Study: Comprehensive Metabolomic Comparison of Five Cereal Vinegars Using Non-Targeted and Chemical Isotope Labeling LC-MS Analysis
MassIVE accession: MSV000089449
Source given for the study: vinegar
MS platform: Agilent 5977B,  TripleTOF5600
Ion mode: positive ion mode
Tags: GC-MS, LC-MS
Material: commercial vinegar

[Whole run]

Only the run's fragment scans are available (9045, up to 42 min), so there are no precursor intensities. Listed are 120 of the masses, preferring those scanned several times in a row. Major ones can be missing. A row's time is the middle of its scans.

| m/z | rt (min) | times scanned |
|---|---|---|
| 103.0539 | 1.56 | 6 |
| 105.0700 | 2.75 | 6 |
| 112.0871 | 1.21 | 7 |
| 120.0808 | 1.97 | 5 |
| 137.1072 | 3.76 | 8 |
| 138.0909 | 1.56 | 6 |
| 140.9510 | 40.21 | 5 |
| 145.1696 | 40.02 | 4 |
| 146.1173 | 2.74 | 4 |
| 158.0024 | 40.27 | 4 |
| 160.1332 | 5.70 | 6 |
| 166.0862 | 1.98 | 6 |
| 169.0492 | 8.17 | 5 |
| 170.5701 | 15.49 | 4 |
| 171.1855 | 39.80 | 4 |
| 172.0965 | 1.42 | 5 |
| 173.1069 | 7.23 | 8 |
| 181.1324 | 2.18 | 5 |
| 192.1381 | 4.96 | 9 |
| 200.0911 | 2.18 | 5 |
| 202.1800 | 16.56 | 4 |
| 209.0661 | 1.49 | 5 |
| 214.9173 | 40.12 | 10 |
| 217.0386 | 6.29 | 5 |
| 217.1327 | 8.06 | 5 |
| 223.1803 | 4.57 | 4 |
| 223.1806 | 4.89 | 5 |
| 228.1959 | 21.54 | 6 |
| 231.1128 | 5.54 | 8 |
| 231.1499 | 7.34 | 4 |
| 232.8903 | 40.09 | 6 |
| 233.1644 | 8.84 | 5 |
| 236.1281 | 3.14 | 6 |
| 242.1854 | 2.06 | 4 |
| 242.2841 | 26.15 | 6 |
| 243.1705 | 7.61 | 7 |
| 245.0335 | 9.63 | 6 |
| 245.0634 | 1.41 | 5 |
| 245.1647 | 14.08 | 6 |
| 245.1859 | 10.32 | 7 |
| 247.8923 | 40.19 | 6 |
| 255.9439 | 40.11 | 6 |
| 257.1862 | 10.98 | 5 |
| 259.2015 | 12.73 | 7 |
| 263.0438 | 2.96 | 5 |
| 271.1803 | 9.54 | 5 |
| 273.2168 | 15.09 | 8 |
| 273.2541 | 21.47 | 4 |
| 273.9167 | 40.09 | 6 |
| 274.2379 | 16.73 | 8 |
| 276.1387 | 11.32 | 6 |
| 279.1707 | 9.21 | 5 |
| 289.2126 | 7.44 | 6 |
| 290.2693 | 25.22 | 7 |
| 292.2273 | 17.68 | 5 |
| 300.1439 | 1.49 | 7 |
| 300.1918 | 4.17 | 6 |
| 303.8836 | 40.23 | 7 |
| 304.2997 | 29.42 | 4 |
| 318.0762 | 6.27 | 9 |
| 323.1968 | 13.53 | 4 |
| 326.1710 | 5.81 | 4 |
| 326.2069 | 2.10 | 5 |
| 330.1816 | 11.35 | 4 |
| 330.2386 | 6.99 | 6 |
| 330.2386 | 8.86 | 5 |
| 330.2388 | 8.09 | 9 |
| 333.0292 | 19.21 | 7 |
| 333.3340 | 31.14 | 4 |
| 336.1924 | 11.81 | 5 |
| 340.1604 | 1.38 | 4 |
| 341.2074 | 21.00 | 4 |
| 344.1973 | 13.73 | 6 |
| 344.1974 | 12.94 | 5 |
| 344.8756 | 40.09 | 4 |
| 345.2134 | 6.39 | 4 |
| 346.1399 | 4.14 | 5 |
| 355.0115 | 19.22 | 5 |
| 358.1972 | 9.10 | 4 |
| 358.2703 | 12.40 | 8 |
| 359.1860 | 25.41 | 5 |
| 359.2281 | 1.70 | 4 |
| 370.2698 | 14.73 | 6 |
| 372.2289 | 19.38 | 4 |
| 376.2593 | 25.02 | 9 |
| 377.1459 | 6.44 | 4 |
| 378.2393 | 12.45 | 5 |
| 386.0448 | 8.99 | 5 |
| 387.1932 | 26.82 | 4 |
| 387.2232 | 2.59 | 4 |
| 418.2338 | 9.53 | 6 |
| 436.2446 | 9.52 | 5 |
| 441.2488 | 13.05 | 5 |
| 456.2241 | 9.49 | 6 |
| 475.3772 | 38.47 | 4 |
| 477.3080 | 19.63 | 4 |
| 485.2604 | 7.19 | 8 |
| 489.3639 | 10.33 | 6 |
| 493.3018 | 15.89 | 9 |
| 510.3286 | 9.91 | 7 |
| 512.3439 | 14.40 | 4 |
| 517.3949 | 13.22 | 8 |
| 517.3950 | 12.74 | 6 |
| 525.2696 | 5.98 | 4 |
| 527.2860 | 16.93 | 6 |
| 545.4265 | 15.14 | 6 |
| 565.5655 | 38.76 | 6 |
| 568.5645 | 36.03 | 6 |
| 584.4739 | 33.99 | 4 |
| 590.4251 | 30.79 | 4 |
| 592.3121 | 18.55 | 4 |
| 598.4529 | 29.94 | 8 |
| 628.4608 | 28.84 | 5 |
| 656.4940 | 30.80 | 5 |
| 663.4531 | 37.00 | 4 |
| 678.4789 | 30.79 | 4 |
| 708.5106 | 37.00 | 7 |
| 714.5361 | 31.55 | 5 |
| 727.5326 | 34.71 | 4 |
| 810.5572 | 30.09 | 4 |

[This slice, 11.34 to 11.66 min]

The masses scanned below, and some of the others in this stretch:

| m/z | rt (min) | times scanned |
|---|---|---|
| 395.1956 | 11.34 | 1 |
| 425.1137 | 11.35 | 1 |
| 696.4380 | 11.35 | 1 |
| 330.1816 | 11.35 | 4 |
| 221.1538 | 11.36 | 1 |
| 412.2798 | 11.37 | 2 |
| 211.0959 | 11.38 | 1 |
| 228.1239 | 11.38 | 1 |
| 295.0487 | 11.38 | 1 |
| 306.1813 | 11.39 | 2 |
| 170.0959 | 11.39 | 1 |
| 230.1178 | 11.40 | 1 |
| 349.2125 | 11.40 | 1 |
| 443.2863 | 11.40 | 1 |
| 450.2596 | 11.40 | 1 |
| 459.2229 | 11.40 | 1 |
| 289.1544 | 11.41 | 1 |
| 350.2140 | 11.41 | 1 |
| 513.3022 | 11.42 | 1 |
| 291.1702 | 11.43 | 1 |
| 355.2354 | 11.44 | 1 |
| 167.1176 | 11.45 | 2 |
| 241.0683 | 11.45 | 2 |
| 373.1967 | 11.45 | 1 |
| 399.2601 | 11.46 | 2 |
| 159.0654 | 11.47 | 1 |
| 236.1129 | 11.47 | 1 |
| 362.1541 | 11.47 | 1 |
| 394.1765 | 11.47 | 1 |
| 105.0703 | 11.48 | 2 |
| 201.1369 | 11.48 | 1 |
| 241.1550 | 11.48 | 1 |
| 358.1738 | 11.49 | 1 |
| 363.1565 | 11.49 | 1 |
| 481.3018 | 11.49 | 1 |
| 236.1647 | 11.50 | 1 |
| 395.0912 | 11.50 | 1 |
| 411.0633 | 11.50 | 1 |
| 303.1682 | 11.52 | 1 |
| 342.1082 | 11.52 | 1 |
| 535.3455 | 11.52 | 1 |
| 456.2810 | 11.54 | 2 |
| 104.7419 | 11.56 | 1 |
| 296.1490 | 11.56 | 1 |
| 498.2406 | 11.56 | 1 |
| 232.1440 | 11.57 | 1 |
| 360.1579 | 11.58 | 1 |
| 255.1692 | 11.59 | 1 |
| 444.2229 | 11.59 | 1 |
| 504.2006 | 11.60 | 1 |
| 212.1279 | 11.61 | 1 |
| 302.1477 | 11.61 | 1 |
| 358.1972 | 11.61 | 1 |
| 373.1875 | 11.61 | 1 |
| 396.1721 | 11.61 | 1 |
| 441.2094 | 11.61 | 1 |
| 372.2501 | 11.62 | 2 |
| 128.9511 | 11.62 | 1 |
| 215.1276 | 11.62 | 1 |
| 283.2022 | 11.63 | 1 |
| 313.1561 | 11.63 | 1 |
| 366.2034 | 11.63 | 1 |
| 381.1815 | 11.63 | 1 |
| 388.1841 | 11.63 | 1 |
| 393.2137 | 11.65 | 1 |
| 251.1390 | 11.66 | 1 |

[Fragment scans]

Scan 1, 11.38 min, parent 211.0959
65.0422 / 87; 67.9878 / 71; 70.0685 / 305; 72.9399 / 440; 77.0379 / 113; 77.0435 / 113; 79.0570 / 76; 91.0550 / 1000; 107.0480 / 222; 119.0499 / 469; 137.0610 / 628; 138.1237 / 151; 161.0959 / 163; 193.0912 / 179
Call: C11H15O4+; most likely C11H14O4 as [M+H]+. No structure assigned.
Annotated peaks: 77.0379 C6H5+; 91.0550 C7H7+; 119.0499 C8H7O+; 137.0610 C8H9O2+

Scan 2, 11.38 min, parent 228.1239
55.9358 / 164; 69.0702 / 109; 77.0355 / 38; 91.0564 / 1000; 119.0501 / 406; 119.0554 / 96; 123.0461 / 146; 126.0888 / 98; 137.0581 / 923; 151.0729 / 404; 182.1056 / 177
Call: Ion formula probably C11H18NO4+. Much of the strong signal is not assigned to this ion.

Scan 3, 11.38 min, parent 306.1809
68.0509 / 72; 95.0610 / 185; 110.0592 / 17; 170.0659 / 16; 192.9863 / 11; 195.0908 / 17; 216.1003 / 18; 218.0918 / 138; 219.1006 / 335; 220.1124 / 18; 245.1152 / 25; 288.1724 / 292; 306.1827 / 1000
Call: Ion formula probably C16H24N3O3+.
Annotated peaks: 95.0610 C5H7N2+; 110.0592 C6H8NO+; 195.0908 C13H11N2+; 218.0918 C11H12N3O2+; 288.1724 C16H22N3O2+; 306.1827 C16H24N3O3+ precursor

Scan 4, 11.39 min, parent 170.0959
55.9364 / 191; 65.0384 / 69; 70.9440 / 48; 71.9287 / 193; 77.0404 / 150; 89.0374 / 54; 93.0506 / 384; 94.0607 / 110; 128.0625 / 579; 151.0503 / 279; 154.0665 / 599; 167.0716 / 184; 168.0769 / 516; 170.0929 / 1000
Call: Fragments with one fitting formula: 154.0665 C11H8N+, 65.0384 C5H5+.

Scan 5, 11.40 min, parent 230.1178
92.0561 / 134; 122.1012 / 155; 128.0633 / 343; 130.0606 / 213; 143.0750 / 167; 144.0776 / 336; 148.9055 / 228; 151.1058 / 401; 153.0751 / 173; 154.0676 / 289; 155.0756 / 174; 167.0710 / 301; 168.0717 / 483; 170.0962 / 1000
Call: C14H16NO2+; most likely C14H15NO2 as [M+H]+. No structure assigned. Much of the strong signal is not assigned to this ion.

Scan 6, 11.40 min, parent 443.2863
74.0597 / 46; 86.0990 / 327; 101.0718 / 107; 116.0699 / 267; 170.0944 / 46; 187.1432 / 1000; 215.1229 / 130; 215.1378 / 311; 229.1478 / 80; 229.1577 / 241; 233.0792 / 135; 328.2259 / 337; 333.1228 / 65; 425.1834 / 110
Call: C21H39N4O6+; most likely C21H38N4O6 as [M+H]+. No structure assigned.
Annotated peaks: 74.0597 C3H8NO+; 101.0718 C4H9N2O+; 116.0699 C5H10NO2+; 187.1432 C9H19N2O2+; 233.0792 C11H11N3O3+•
Ranked candidates for C21H38N4O6 [M+H]+: 0.07 CCC(C)C(NC(=O)C(N)C(C)O)C(=O)NC(C(=O)N1CCCC1C(=O)O)C(C)CC (in silico); 0.04 CCC(C)C(NC(=O)C(N)C(C)O)C(=O)NC(CC(C)C)C(=O)N1CCCC1C(=O)O (in silico); 0.89 not listed

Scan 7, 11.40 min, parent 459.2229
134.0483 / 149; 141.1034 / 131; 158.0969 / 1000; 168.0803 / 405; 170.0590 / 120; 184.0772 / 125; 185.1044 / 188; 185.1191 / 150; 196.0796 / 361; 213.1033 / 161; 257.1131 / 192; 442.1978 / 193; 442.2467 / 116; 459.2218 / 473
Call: Neutral losses: NH3 to 442.1978. Tentative formulas, best first: C23H31N4O6+ 0.78. Assuming C23H31N4O6+: assigned product ions: 442.1978 C23H28N3O6+, 257.1131 C11H17N2O5+, 213.1033 C13H13N2O+, 185.1044 C7H13N4O2+, 184.0772 C12H10NO+, 168.0803 C12H10N+, 158.0969 C11H12N+, 141.1034 C7H13N2O+.

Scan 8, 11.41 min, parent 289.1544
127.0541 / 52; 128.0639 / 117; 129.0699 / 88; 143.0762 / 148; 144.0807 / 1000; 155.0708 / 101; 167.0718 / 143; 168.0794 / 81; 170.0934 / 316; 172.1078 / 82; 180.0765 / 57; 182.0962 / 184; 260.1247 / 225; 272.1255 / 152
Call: C16H21N2O3+; most likely C16H20N2O3 as [M+H]+. No structure assigned.
Annotated peaks: 127.0541 C10H7+; 129.0699 C10H9+; 144.0807 C10H10N+; 155.0708 C8H11O3+; 182.0962 C13H12N+

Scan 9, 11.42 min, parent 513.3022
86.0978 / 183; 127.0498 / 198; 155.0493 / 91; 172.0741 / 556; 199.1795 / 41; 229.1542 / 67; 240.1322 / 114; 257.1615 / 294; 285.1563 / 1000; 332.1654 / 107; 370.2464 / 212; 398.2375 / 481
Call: C23H41N6O7+; most likely C23H40N6O7 as [M+H]+. No structure assigned. Likely class: Polypeptides.
Annotated peaks: 127.0498 C5H7N2O2+; 155.0493 C11H7O+; 229.1542 C11H21N2O3+; 257.1615 C11H21N4O3+; 285.1563 C12H21N4O4+; 370.2464 C17H32N5O4+

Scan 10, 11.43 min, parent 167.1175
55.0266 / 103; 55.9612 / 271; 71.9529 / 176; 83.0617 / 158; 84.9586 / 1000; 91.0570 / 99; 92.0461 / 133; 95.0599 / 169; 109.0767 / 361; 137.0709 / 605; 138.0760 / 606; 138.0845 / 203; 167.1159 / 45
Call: Ion formula probably C9H15N2O+. This spectrum alone may not be enough to confirm it. Much of the strong signal is not assigned to this ion.

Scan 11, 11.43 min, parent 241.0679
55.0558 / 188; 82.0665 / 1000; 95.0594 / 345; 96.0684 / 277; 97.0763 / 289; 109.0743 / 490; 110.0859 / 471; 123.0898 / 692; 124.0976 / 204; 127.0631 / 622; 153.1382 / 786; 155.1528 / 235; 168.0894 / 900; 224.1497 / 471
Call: No confident match or formula.

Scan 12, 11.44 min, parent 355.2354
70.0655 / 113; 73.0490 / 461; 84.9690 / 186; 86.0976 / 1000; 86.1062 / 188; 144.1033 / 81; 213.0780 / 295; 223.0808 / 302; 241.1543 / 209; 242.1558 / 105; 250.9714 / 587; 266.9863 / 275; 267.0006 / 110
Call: Fragments with one fitting formula: 144.1033 C7H14NO2+, 86.0976 C5H12N+, 70.0655 C4H8N+. Possible markers: 86.0976 (leucine or isoleucine immonium).

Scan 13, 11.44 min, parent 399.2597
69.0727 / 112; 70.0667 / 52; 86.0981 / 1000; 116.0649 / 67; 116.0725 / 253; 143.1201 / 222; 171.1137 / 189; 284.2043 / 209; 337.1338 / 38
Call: Ion formula probably C19H35N4O5+. A better scan would help confirm this. Much of the strong signal is not assigned to this ion.

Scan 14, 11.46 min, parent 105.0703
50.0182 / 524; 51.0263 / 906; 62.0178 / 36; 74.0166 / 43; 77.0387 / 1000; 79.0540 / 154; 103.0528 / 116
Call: Ion formula probably C8H9+. This spectrum alone may not be enough to confirm it. Much of the strong signal is not assigned to this ion.

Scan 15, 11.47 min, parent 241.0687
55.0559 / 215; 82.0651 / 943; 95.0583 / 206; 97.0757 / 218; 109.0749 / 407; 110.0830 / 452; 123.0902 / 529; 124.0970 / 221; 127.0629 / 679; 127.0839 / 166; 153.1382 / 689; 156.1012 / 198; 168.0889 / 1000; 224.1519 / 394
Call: Fragments with one fitting formula: 82.0651 C5H8N+.

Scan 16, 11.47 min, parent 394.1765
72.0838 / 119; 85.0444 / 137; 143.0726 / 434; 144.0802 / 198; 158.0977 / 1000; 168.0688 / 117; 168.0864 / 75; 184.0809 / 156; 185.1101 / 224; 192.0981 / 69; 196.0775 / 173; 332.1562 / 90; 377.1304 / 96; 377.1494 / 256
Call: C22H24N3O4+; most likely C22H23N3O4 as [M+H]+. No structure assigned.
Annotated peaks: 143.0726 C10H9N+•; 144.0802 C10H10N+; 158.0977 C11H12N+; 168.0688 C11H8N2+•; 192.0981 C6H14N3O4+; 196.0775 C13H10NO+; 377.1494 C22H21N2O4+
Ranked candidates for C22H23N3O4 [M+H]+: 0.15 CC1NC(C(=O)NC(Cc2ccc(O)cc2)C(=O)O)Cc2c1[nH]c1ccccc21 (in silico); 0.85 not listed

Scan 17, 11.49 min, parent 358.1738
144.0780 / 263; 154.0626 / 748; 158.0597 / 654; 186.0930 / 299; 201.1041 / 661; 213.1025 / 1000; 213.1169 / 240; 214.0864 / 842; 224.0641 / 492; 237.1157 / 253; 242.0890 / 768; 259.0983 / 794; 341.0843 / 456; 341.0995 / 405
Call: Ion formula probably C17H25N3NaO4+. Another ion of the same compound would help confirm this.
Annotated peaks: 154.0626 C9H9NNa+; 158.0597 C10H8NO+; 186.0930 C12H12NO+; 201.1041 C12H13N2O+; 213.1025 C13H13N2O+; 214.0864 C13H12NO2+; 224.0641 C7H11N3NaO4+; 237.1157 C16H15NO+•; 242.0890 C11H13N3NaO2+; 259.0983 C15H15O4+

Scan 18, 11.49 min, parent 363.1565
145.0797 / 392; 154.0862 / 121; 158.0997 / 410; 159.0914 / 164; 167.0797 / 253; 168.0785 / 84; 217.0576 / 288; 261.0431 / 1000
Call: Fragments with one fitting formula: 159.0914 C10H11N2+. Possible markers: 159.0914 (tryptophan immonium). Tentative formulas, best first: C15H27N2O6S+ 0.09.

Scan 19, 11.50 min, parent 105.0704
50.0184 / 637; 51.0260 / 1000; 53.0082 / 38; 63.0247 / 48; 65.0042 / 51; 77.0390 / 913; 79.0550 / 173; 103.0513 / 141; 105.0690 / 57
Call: Ion formula probably C8H9+. This spectrum alone may not be enough to confirm it. Much of the strong signal is not assigned to this ion.

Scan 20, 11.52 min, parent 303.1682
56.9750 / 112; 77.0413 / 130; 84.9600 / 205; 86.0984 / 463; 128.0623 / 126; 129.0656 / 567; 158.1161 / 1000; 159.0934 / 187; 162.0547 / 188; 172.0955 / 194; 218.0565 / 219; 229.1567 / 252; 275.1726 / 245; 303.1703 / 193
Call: Neutral losses: CO to 275.1726. Fragments with one fitting formula: 129.0656 C5H9N2O2+.

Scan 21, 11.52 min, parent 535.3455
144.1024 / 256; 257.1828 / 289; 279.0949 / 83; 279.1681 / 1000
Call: C26H48N4NaO6+; most likely C13H24N2O3 as [2M+Na]+. No structure assigned. Likely class: Carboxylic acids and derivatives. Another ion of the same compound would help confirm this.
Annotated peaks: 144.1024 C7H14NO2+; 257.1828 C11H26N2NaO3+; 279.0949 C11H16N2NaO5+

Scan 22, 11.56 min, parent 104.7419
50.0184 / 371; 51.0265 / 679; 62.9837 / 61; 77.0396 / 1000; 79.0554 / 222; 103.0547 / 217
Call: Not annotated.

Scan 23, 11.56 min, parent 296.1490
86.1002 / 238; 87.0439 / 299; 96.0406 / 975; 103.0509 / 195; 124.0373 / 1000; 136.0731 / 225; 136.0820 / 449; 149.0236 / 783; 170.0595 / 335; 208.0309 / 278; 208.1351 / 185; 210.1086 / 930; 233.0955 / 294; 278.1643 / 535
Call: Fragments with one fitting formula: 87.0439 C4H7O2+.

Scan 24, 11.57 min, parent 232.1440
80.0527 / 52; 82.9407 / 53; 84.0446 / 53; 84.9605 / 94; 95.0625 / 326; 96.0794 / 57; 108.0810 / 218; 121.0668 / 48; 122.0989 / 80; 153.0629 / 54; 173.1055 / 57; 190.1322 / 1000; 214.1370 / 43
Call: Fragments with one fitting formula: 108.0810 C7H10N+, 84.0446 C4H6NO+.

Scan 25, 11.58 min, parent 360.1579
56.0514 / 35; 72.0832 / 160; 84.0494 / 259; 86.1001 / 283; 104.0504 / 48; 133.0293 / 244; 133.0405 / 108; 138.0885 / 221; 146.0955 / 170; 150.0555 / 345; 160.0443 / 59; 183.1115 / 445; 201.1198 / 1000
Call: Ion formula probably C15H26N3O5S+.
Annotated peaks: 104.0504 C7H6N+; 133.0293 C8H5O2+; 133.0405 C7H5N2O+; 138.0885 C3H12N3O3+; 146.0955 C10H12N+; 150.0555 C8H8NO2+

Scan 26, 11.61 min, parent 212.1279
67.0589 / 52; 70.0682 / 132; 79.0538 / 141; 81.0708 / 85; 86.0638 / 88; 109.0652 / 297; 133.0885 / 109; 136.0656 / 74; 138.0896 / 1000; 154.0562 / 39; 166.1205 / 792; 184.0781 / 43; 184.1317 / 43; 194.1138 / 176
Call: C11H18NO3+; most likely C11H17NO3 as [M+H]+. No structure assigned.

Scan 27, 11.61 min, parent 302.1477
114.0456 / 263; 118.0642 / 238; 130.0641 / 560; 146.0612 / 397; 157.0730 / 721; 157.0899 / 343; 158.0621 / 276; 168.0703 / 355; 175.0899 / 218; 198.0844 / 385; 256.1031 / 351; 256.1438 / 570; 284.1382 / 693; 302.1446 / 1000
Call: Ion formula probably C16H20N3O3+.
Annotated peaks: 114.0456 C9H6+•; 118.0642 C8H8N+; 146.0612 C9H8NO+; 157.0899 C11H11N+•; 256.1438 C15H18N3O+; 284.1382 C16H18N3O2+
Ranked candidates for C16H19N3O3 [M+H]+: 0.38 CC(C)C1NC(=O)C2CC3(O)c4ccccc4NC3N2C1=O; 0.62 not listed

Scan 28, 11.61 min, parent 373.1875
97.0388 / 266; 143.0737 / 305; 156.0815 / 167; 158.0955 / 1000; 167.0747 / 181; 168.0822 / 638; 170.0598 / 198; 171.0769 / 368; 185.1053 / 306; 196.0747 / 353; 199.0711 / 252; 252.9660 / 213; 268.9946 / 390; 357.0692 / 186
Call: Fragments with one fitting formula: 156.0815 C11H10N+.

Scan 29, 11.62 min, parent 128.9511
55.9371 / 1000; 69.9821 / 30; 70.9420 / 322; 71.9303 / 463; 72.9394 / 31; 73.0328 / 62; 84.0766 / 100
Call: Reads as inorganic or metal-containing ion.

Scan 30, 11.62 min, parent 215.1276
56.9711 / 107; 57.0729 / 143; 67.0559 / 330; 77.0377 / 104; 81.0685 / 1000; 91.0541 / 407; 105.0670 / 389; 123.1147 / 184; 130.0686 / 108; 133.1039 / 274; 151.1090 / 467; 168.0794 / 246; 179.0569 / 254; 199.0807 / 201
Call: C11H19O4+; most likely C11H18O4 as [M+H]+. No structure assigned.

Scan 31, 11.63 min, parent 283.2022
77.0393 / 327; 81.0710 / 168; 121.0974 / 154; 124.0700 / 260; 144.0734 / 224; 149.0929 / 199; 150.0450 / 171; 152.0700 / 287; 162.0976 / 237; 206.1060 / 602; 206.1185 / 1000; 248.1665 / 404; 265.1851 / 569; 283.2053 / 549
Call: Neutral losses: H2O + NH3 to 248.1665. Fragments with one fitting formula: 81.0710 C6H9+, 77.0393 C6H5+.

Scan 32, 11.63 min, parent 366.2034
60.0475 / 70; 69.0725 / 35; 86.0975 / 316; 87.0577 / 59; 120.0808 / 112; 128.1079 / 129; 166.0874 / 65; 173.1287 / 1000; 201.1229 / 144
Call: Tentatively Ser-Leu-Phe, CC(C)CC(NC(=O)C(N)CO)C(=O)NC(Cc1ccccc1)C(=O)O or a related isomer (C18H27N3O5, [M+H]+). Likely class: Polypeptides.
Annotated peaks: 86.0975 C5H12N+; 120.0808 C8H10N+; 128.1079 C7H14NO+; 166.0874 C9H12NO2+; 173.1287 C8H17N2O2+; 201.1229 C9H17N2O3+
Ranked candidates for C18H27N3O5 [M+H]+: 0.14 Ser-Leu-Phe, CC(C)CC(NC(=O)C(N)CO)C(=O)NC(Cc1ccccc1)C(=O)O; 0.07 Ser-Ile-Phe, CCC(C)C(NC(=O)C(N)CO)C(=O)NC(Cc1ccccc1)C(=O)O; 0.79 not listed

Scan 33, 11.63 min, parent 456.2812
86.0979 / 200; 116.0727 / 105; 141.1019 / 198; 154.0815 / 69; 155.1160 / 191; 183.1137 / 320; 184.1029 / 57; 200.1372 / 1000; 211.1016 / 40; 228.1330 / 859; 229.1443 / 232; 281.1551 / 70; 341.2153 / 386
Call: C21H38N5O6+; most likely C21H37N5O6 as [M+H]+. No structure assigned.
Annotated peaks: 141.1019 C7H13N2O+; 154.0815 C3H12N3O4+; 183.1137 C9H15N2O2+; 228.1330 C10H18N3O3+

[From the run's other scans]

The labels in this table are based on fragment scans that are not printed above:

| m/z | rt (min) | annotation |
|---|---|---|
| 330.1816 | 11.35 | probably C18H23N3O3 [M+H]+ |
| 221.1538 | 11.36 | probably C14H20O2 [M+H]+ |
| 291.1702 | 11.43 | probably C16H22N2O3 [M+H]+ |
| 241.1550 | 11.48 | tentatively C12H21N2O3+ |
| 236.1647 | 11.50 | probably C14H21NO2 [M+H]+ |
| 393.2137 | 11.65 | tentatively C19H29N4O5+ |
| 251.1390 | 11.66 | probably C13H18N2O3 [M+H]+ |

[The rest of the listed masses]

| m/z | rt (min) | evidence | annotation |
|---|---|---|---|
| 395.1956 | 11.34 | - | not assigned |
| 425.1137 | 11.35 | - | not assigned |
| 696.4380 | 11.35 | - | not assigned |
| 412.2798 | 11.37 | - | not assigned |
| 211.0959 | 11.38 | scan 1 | probably C11H14O4 [M+H]+ |
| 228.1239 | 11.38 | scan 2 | tentatively C11H18NO4+ (the spectrum may be mixed) |
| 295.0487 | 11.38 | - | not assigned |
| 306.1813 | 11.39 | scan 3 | tentatively C16H24N3O3+ |
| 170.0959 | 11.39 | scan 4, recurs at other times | not assigned (perhaps background, or a peak's tail) |
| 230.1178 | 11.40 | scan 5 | probably C14H15NO2 [M+H]+ (the spectrum may be mixed) |
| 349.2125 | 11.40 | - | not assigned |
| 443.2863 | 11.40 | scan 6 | probably C21H38N4O6 [M+H]+ |
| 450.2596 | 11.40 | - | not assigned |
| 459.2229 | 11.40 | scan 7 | not assigned |
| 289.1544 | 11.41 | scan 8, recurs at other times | probably C16H20N2O3 [M+H]+ (perhaps background, or a peak's tail) |
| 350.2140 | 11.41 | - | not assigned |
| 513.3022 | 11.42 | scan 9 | probably C23H40N6O7 [M+H]+ |
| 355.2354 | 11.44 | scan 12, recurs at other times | not assigned (perhaps background, or a peak's tail) |
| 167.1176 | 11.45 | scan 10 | tentatively C9H15N2O+ (the spectrum may be mixed) |
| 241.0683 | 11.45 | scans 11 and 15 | not assigned |
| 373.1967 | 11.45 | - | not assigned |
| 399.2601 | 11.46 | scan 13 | tentatively C19H35N4O5+ (the spectrum may be mixed) |
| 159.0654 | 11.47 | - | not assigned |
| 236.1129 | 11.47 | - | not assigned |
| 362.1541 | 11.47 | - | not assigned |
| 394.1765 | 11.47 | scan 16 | probably C22H23N3O4 [M+H]+ |
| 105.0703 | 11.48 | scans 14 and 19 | tentatively C8H9+ (the spectrum may be mixed) |
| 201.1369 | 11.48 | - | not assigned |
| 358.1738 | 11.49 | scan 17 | tentatively C17H25N3NaO4+ |
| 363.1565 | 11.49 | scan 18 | not assigned |
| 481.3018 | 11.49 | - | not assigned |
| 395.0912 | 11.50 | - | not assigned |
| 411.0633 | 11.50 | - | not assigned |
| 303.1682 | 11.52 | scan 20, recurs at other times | not assigned (perhaps background, or a peak's tail) |
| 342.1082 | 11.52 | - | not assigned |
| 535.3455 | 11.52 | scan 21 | probably C13H24N2O3 [2M+Na]+ |
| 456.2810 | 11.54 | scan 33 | probably C21H37N5O6 [M+H]+ |
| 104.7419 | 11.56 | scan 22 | not assigned |
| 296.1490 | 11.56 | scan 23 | not assigned |
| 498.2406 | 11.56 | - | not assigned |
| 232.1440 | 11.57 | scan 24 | not assigned |
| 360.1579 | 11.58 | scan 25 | tentatively C15H26N3O5S+ |
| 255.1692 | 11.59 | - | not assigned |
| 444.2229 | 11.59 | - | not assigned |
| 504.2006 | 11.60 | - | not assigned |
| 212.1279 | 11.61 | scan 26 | probably C11H17NO3 [M+H]+ |
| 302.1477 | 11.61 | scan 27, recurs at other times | tentatively C16H20N3O3+ (perhaps background, or a peak's tail) |
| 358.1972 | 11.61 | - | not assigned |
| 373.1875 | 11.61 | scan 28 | not assigned |
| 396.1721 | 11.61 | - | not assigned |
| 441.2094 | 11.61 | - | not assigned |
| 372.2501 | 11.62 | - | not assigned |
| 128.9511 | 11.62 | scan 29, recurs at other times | probably an inorganic or metal-containing ion (perhaps background, or a peak's tail) |
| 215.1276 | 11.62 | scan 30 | probably C11H18O4 [M+H]+ |
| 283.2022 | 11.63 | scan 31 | not assigned |
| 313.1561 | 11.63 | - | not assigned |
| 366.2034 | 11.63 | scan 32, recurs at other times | tentatively Ser-Leu-Phe or an isomer, C18H27N3O5 [M+H]+ (perhaps background, or a peak's tail) |
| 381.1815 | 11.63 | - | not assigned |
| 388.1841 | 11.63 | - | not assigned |